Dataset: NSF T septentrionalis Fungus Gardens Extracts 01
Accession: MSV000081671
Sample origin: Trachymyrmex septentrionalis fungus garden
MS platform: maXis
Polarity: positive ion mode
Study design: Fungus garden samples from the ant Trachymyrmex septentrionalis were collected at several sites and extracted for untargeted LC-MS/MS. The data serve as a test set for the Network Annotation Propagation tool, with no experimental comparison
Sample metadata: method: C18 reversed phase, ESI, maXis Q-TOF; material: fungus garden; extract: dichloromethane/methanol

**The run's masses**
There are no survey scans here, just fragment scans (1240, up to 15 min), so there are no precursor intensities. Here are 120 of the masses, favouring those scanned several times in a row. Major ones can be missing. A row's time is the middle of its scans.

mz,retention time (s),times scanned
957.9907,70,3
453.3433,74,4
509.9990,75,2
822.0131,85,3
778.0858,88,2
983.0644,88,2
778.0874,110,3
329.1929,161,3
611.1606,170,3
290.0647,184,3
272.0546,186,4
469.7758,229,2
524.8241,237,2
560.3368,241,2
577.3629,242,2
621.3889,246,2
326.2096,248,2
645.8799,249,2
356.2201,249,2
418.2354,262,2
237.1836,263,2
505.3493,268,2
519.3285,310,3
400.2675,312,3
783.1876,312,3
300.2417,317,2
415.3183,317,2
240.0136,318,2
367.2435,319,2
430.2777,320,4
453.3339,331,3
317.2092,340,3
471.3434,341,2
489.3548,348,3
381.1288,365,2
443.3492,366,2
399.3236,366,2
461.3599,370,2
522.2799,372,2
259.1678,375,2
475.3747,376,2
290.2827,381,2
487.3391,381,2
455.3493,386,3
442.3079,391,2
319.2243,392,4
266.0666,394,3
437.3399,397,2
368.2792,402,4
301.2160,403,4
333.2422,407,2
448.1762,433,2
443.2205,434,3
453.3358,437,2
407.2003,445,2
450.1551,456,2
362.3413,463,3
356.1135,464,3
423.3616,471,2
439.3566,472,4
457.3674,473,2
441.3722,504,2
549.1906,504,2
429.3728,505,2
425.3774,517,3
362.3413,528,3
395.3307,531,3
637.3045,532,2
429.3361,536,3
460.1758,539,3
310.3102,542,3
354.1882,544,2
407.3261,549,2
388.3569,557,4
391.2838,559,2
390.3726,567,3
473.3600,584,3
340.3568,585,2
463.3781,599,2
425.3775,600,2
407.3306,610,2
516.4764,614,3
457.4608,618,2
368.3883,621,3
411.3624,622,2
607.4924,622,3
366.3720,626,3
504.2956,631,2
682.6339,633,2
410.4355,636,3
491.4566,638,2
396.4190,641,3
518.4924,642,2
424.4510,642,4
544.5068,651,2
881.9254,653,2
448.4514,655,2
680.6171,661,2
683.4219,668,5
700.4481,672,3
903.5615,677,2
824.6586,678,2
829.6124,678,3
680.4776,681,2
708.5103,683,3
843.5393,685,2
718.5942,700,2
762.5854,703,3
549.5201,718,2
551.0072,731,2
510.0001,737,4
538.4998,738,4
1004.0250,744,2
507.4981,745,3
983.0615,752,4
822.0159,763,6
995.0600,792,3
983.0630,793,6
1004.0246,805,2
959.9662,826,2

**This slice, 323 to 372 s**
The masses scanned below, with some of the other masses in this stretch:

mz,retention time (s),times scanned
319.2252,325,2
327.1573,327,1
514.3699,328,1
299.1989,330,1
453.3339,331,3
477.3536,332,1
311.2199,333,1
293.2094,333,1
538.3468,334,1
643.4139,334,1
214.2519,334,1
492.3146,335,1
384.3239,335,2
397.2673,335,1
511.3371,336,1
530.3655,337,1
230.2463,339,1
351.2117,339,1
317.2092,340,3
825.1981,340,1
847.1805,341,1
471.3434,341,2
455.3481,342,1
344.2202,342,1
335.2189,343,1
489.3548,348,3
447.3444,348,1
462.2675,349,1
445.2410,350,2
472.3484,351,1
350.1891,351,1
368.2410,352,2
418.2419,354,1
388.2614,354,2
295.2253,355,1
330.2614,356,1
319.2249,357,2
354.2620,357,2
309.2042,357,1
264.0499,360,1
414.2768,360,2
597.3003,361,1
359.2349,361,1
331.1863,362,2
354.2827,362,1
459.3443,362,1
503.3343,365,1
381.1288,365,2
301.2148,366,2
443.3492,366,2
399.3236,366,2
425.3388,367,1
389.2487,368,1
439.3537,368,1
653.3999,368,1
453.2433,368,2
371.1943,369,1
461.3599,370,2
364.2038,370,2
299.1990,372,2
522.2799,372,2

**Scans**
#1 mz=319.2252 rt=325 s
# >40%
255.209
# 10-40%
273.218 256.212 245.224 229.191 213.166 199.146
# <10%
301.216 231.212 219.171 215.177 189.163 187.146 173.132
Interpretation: The ion is C20H31O3+. This scan alone may not settle the call.

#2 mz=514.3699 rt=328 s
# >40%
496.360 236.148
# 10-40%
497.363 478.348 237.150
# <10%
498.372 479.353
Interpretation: Precursor loses H2O to 496.360, 2 H2O to 478.348.

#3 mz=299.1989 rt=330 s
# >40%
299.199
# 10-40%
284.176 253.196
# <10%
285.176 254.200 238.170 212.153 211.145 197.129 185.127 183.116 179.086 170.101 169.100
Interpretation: The ion is C20H27O2+. This scan alone may not settle the call. Confidence 0.92.
Fragment ions:
- m/z 299.199 C20H27O2+ (precursor)
- m/z 284.176 C19H24O2+•
- m/z 253.196 C19H25+ (CH2O2 lost)
- m/z 183.116 C14H15+ (C6H12O2 lost)

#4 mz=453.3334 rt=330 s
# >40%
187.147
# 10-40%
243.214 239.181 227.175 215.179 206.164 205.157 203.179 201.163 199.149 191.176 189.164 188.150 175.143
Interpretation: Best ion formula, uncertain: C28H46NaO3+. Confidence 0.57.
Fragment ions:
- m/z 215.179 C16H23+
- m/z 203.179 C15H23+
- m/z 201.163 C15H21+
- m/z 199.149 C15H19+
- m/z 189.164 C14H21+
- m/z 187.147 C14H19+

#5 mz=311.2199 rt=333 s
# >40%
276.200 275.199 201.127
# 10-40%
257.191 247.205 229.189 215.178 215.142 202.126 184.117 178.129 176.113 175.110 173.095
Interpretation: Best ion formula, uncertain: C18H31O4+. This spectrum alone may not be enough to confirm it. Some main peaks are unassigned, so the spectrum may be mixed.

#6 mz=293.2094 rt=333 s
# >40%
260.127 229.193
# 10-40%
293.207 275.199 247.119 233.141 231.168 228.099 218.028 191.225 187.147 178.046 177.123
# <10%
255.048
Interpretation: Precursor loses H2O to 275.199, CH2O2 + H2O to 229.193.

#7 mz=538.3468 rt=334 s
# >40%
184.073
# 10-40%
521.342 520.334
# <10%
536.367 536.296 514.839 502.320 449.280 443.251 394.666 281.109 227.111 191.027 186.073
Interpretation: The ion is C26H53NO8P+. This scan alone may not settle the call. Confidence 0.93.
Fragment ions:
- m/z 449.280 C26H42O4P+
- m/z 184.073 C5H15NO4P+

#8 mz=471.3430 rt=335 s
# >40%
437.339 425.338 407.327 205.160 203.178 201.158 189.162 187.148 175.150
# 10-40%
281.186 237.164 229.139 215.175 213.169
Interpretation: Precursor loses CH2O2 to 425.338, CH2O2 + H2O to 407.327.

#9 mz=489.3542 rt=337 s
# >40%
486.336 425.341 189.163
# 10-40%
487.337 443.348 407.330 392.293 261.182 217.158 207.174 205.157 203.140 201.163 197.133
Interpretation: The ion is C30H49O5+. This scan alone may not settle the call.

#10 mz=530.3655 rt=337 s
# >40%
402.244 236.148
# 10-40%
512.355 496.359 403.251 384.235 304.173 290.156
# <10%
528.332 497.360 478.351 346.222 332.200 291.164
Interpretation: Precursor loses H2O to 512.355. Candidate ion formulas, none certain: C26H53NNaO8+ 0.73. Top candidate: [M+Na]+ of C26H53NO8. If C26H53NNaO8+: fragment formulas: 512.355 C26H51NNaO7+, 402.244 C18H37NNaO7+, 384.235 C18H35NNaO6+, 346.222 C17H32NO6+, 304.173 C12H27NNaO6+, 290.156 C11H25NNaO6+, 236.148 C10H22NO5+.

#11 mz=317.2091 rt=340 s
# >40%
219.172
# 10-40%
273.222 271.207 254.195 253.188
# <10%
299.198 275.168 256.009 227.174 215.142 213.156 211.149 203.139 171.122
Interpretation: Best ion formula, uncertain: C20H29O3+. This scan alone may not settle the call.

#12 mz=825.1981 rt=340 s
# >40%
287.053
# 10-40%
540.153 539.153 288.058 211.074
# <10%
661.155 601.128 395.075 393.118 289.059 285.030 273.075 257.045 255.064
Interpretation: [M+H]+ of C43H36O17; a weak lead is CC(=O)OC1C(COC(=O)C=Cc2ccc(O)cc2)OC(Oc2c(-c3ccc(O)cc3)oc3cc(O)cc(O)c3c2=O)C(OC(=O)C=Cc2ccc(O)cc2)C1OC(C)=O or something close to it. Confidence 0.51. Class: Flavonoids.
Chance of each structure for C43H36O17 [M+H]+:
- CC(=O)OC1C(COC(=O)C=Cc2ccc(O)cc2)OC(Oc2c(-c3ccc(O)cc3)oc3cc(O)cc(O)c3c2=O)C(OC(=O)C=Cc2ccc(O)cc2)C1OC(C)=O 0.27
- CC(=O)OCC1OC(Oc2c(-c3ccc(O)cc3)oc3cc(O)cc(O)c3c2=O)C(OC(=O)C=Cc2ccc(O)cc2)C(OC(C)=O)C1OC(=O)C=Cc1ccc(O)cc1 0.15
- CC(=O)OC1C(Oc2c(-c3ccc(O)cc3)oc3cc(O)cc(O)c3c2=O)OC(COC(=O)C=Cc2ccc(O)cc2)C(OC(=O)C=Cc2ccc(O)cc2)C1OC(C)=O 0.10
- not listed 0.48
Fragment ions:
- m/z 661.155 C34H29O14+ (C9H8O3 lost)
- m/z 539.153 C28H27O11+
- m/z 395.075 C21H15O8+
- m/z 393.118 C19H21O9+
- m/z 287.053 C15H11O6+
- m/z 273.075 C15H13O5+
- m/z 257.045 C14H9O5+
- m/z 255.064 C15H11O4+
- m/z 211.074 C14H11O2+

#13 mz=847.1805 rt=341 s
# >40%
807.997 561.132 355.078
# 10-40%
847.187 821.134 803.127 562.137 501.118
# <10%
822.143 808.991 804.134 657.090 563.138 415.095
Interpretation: Appears at about the same time as scan 12, and together they fit one molecule, C43H36O17, as [M+H]+ there and [M+Na]+ here. [M+Na]+ of C43H36O17; a weak lead is CC(=O)OC1C(COC(=O)C=Cc2ccc(O)cc2)OC(Oc2c(-c3ccc(O)cc3)oc3cc(O)cc(O)c3c2=O)C(OC(=O)C=Cc2ccc(O)cc2)C1OC(C)=O or something close to it. Confidence 0.52. Class: Flavonoids.
Chance of each structure for C43H36O17 [M+Na]+:
- CC(=O)OC1C(COC(=O)C=Cc2ccc(O)cc2)OC(Oc2c(-c3ccc(O)cc3)oc3cc(O)cc(O)c3c2=O)C(OC(=O)C=Cc2ccc(O)cc2)C1OC(C)=O 0.37
- CC(=O)OC1C(Oc2c(-c3ccc(O)cc3)oc3cc(O)cc(O)c3c2=O)OC(COC(=O)C=Cc2ccc(O)cc2)C(OC(=O)C=Cc2ccc(O)cc2)C1OC(C)=O 0.14
- CC(=O)OCC1OC(Oc2c(-c3ccc(O)cc3)oc3cc(O)cc(O)c3c2=O)C(OC(=O)C=Cc2ccc(O)cc2)C(OC(C)=O)C1OC(=O)C=Cc1ccc(O)cc1 0.13
- not listed 0.36
Fragment ions:
- m/z 847.187 C43H36NaO17+ (precursor)
- m/z 657.090 C33H21O15+ (C10H15NaO2 lost)
- m/z 501.118 C28H21O9+
- m/z 355.078 C17H16NaO7+

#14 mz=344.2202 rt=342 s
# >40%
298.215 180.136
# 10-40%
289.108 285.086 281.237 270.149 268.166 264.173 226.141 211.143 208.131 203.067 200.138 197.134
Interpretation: Best ion formula, uncertain: C21H30NO3+. This scan alone may not settle the call. Some main peaks are unassigned, so the spectrum may be mixed.

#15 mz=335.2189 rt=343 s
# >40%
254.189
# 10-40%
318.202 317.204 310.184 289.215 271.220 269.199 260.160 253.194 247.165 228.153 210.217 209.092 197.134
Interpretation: Best ion formula, uncertain: C18H32NaO4+.

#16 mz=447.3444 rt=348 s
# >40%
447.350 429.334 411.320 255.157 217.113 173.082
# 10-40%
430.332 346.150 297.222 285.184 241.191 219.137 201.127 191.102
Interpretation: Precursor loses H2O to 429.334.

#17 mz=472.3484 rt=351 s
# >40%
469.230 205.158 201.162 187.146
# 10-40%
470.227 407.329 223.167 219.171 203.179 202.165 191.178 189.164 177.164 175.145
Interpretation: Best ion formula, uncertain: C30H47O4+. What was isolated is the M+1 isotope of that ion.

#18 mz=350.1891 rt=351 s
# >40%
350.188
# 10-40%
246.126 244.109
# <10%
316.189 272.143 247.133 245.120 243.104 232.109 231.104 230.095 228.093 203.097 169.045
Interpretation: Best ion formula, uncertain: C26H24N+.

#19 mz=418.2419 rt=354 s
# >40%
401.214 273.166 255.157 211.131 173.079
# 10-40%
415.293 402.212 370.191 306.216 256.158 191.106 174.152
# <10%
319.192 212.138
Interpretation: Best ion formula, uncertain: C20H36NO8+. This scan alone may not settle the call.

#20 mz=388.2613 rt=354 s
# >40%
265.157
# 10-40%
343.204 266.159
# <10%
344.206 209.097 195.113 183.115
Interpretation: Best ion formula, uncertain: C25H35NNaO+. Another ion of the same compound would help confirm this. Confidence 0.72.
Fragment ions:
- m/z 343.204 C23H28NaO+ (C2H7N lost)
- m/z 265.157 C17H22NaO+ (C8H13N lost)

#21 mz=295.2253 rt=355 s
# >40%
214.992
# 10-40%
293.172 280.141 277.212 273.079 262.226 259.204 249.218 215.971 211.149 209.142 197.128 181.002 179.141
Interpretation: Best ion formula, uncertain: C18H31O3+. This spectrum alone may not be enough to confirm it. Some main peaks are unassigned, so the spectrum may be mixed.

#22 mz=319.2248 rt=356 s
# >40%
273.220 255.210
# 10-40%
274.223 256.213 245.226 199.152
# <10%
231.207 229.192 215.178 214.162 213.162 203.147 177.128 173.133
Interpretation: The ion is C20H31O3+. This scan alone may not settle the call. Confidence 0.93.
Fragment ions:
- m/z 273.220 C19H29O+ (CH2O2 lost)
- m/z 255.210 C19H27+ (CH2O2 + H2O lost)
- m/z 245.226 C18H29+ (C2H2O3 lost)
- m/z 173.133 C13H17+ (C7H14O3 lost)

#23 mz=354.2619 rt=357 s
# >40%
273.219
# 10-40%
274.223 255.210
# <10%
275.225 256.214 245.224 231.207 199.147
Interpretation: The ion is C20H36NO4+. This scan alone may not settle the call.

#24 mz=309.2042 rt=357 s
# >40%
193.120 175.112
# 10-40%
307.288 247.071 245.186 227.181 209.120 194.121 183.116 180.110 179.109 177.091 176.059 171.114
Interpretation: Best ion formula, uncertain: C18H29O4+. This scan alone may not settle the call. Some main peaks are unassigned, so the spectrum may be mixed.

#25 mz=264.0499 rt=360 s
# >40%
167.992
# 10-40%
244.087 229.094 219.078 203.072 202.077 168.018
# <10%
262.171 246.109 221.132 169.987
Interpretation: Best ion formula, uncertain: C13H14NOS2+. This scan alone may not settle the call.

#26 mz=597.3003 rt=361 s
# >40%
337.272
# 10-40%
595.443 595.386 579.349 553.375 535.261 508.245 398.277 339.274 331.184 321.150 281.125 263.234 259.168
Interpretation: Best ion formula, uncertain: C27H50O12P+. This scan alone may not settle the call.

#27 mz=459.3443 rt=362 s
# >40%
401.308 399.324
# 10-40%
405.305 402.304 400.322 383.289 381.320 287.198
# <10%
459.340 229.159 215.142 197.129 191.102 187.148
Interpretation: Best ion formula, uncertain: C29H47O4+. This scan alone may not settle the call.

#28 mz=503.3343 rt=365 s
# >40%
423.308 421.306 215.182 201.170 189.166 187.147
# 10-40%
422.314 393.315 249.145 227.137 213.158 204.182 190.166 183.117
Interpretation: Best ion formula, uncertain: C30H47O6+. This scan alone may not settle the call. Some main peaks are unassigned, so the spectrum may be mixed.

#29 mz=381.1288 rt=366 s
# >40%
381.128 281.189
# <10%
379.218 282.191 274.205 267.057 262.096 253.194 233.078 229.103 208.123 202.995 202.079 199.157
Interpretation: Best ion formula, uncertain: C20H22NaO6+. This scan alone may not settle the call.

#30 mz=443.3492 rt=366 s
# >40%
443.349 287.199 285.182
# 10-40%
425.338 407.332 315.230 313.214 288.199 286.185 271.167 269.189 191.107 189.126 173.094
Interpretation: The ion is C29H47O3+. This scan alone may not settle the call.

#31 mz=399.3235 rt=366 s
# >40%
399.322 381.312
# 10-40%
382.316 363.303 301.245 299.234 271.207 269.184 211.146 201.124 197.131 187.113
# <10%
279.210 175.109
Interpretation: Precursor loses H2O to 381.312, 2 H2O to 363.303.

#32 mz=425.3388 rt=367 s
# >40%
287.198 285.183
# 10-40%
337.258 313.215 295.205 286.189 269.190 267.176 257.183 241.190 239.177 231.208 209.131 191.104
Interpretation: Best ion formula, uncertain: C29H45O2+. This scan alone may not settle the call.

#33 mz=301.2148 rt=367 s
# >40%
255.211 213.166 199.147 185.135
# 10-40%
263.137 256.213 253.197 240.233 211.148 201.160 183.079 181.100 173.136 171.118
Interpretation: Best ion formula, uncertain: C20H29O2+. Some main peaks are unassigned, so the spectrum may be mixed.

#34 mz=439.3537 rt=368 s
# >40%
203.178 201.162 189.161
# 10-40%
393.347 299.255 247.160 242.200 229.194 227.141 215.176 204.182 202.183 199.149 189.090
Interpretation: Best ion formula, uncertain: C28H48NaO2+.

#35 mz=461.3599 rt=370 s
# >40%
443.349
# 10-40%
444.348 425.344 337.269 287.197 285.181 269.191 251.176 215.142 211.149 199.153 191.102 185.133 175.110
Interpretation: Best ion formula, uncertain: C29H49O4+. This scan alone may not settle the call. Some main peaks are unassigned, so the spectrum may be mixed.

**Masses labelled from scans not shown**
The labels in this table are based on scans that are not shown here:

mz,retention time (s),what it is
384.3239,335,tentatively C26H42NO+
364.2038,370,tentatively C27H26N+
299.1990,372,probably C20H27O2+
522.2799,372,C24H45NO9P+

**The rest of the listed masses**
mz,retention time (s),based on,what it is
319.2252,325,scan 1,probably C20H31O3+
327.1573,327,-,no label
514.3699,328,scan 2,no label
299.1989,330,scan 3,probably C20H27O2+
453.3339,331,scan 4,tentatively C28H46NaO3+
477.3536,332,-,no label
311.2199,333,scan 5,tentatively C18H31O4+ (the spectrum may be mixed)
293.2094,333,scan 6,no label
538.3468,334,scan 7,probably C26H53NO8P+
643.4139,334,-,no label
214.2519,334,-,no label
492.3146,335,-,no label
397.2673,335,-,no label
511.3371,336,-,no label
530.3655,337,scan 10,no label
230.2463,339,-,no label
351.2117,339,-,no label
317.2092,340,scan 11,tentatively C20H29O3+
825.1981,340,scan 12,"tentatively CC(=O)OC1C(COC(=O)C=Cc2ccc(O)cc2)OC(Oc2c(-c3ccc(O)cc3)oc3cc(O)cc(O)c3c2=O)C(OC(=O)C=Cc2ccc(O)cc2)C1OC(C)=O or an isomer, C43H36O17 [M+H]+"
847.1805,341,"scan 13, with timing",probably [M+Na]+ of the molecule that gives 825.1981 (C43H36O17)
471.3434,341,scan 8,no label
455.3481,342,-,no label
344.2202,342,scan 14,tentatively C21H30NO3+ (the spectrum may be mixed)
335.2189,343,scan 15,tentatively C18H32NaO4+
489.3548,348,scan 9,probably C30H49O5+
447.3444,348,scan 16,no label
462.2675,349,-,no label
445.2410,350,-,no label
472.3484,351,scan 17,perhaps an isotope peak of C30H47O4+
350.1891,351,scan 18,tentatively C26H24N+
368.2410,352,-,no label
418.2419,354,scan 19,tentatively C20H36NO8+
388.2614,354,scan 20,tentatively C25H35NNaO+
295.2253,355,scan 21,tentatively C18H31O3+ (the spectrum may be mixed)
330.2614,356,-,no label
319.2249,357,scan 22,probably C20H31O3+
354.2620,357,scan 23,probably C20H36NO4+
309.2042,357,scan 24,tentatively C18H29O4+ (the spectrum may be mixed)
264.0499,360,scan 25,tentatively C13H14NOS2+
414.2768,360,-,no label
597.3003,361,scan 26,tentatively C27H50O12P+
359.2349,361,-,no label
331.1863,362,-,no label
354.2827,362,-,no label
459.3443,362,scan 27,tentatively C29H47O4+
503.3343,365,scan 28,tentatively C30H47O6+ (the spectrum may be mixed)
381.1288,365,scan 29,tentatively C20H22NaO6+
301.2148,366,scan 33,tentatively C20H29O2+ (the spectrum may be mixed)
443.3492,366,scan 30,probably C29H47O3+
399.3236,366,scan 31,no label
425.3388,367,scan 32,tentatively C29H45O2+
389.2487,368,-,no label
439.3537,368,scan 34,tentatively C28H48NaO2+
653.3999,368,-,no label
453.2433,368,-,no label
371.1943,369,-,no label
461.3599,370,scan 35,tentatively C29H49O4+ (the spectrum may be mixed)

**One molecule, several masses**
- At 340 s, 2 masses probably come from one molecule, tentatively CC(=O)OC1C(COC(=O)C=Cc2ccc(O)cc2)OC(Oc2c(-c3ccc(O)cc3)oc3cc(O)cc(O)c3c2=O)C(OC(=O)C=Cc2ccc(O)cc2)C1OC(C)=O or an isomer (C43H36O17): 825.1981 [M+H]+ and 847.1805 [M+Na]+.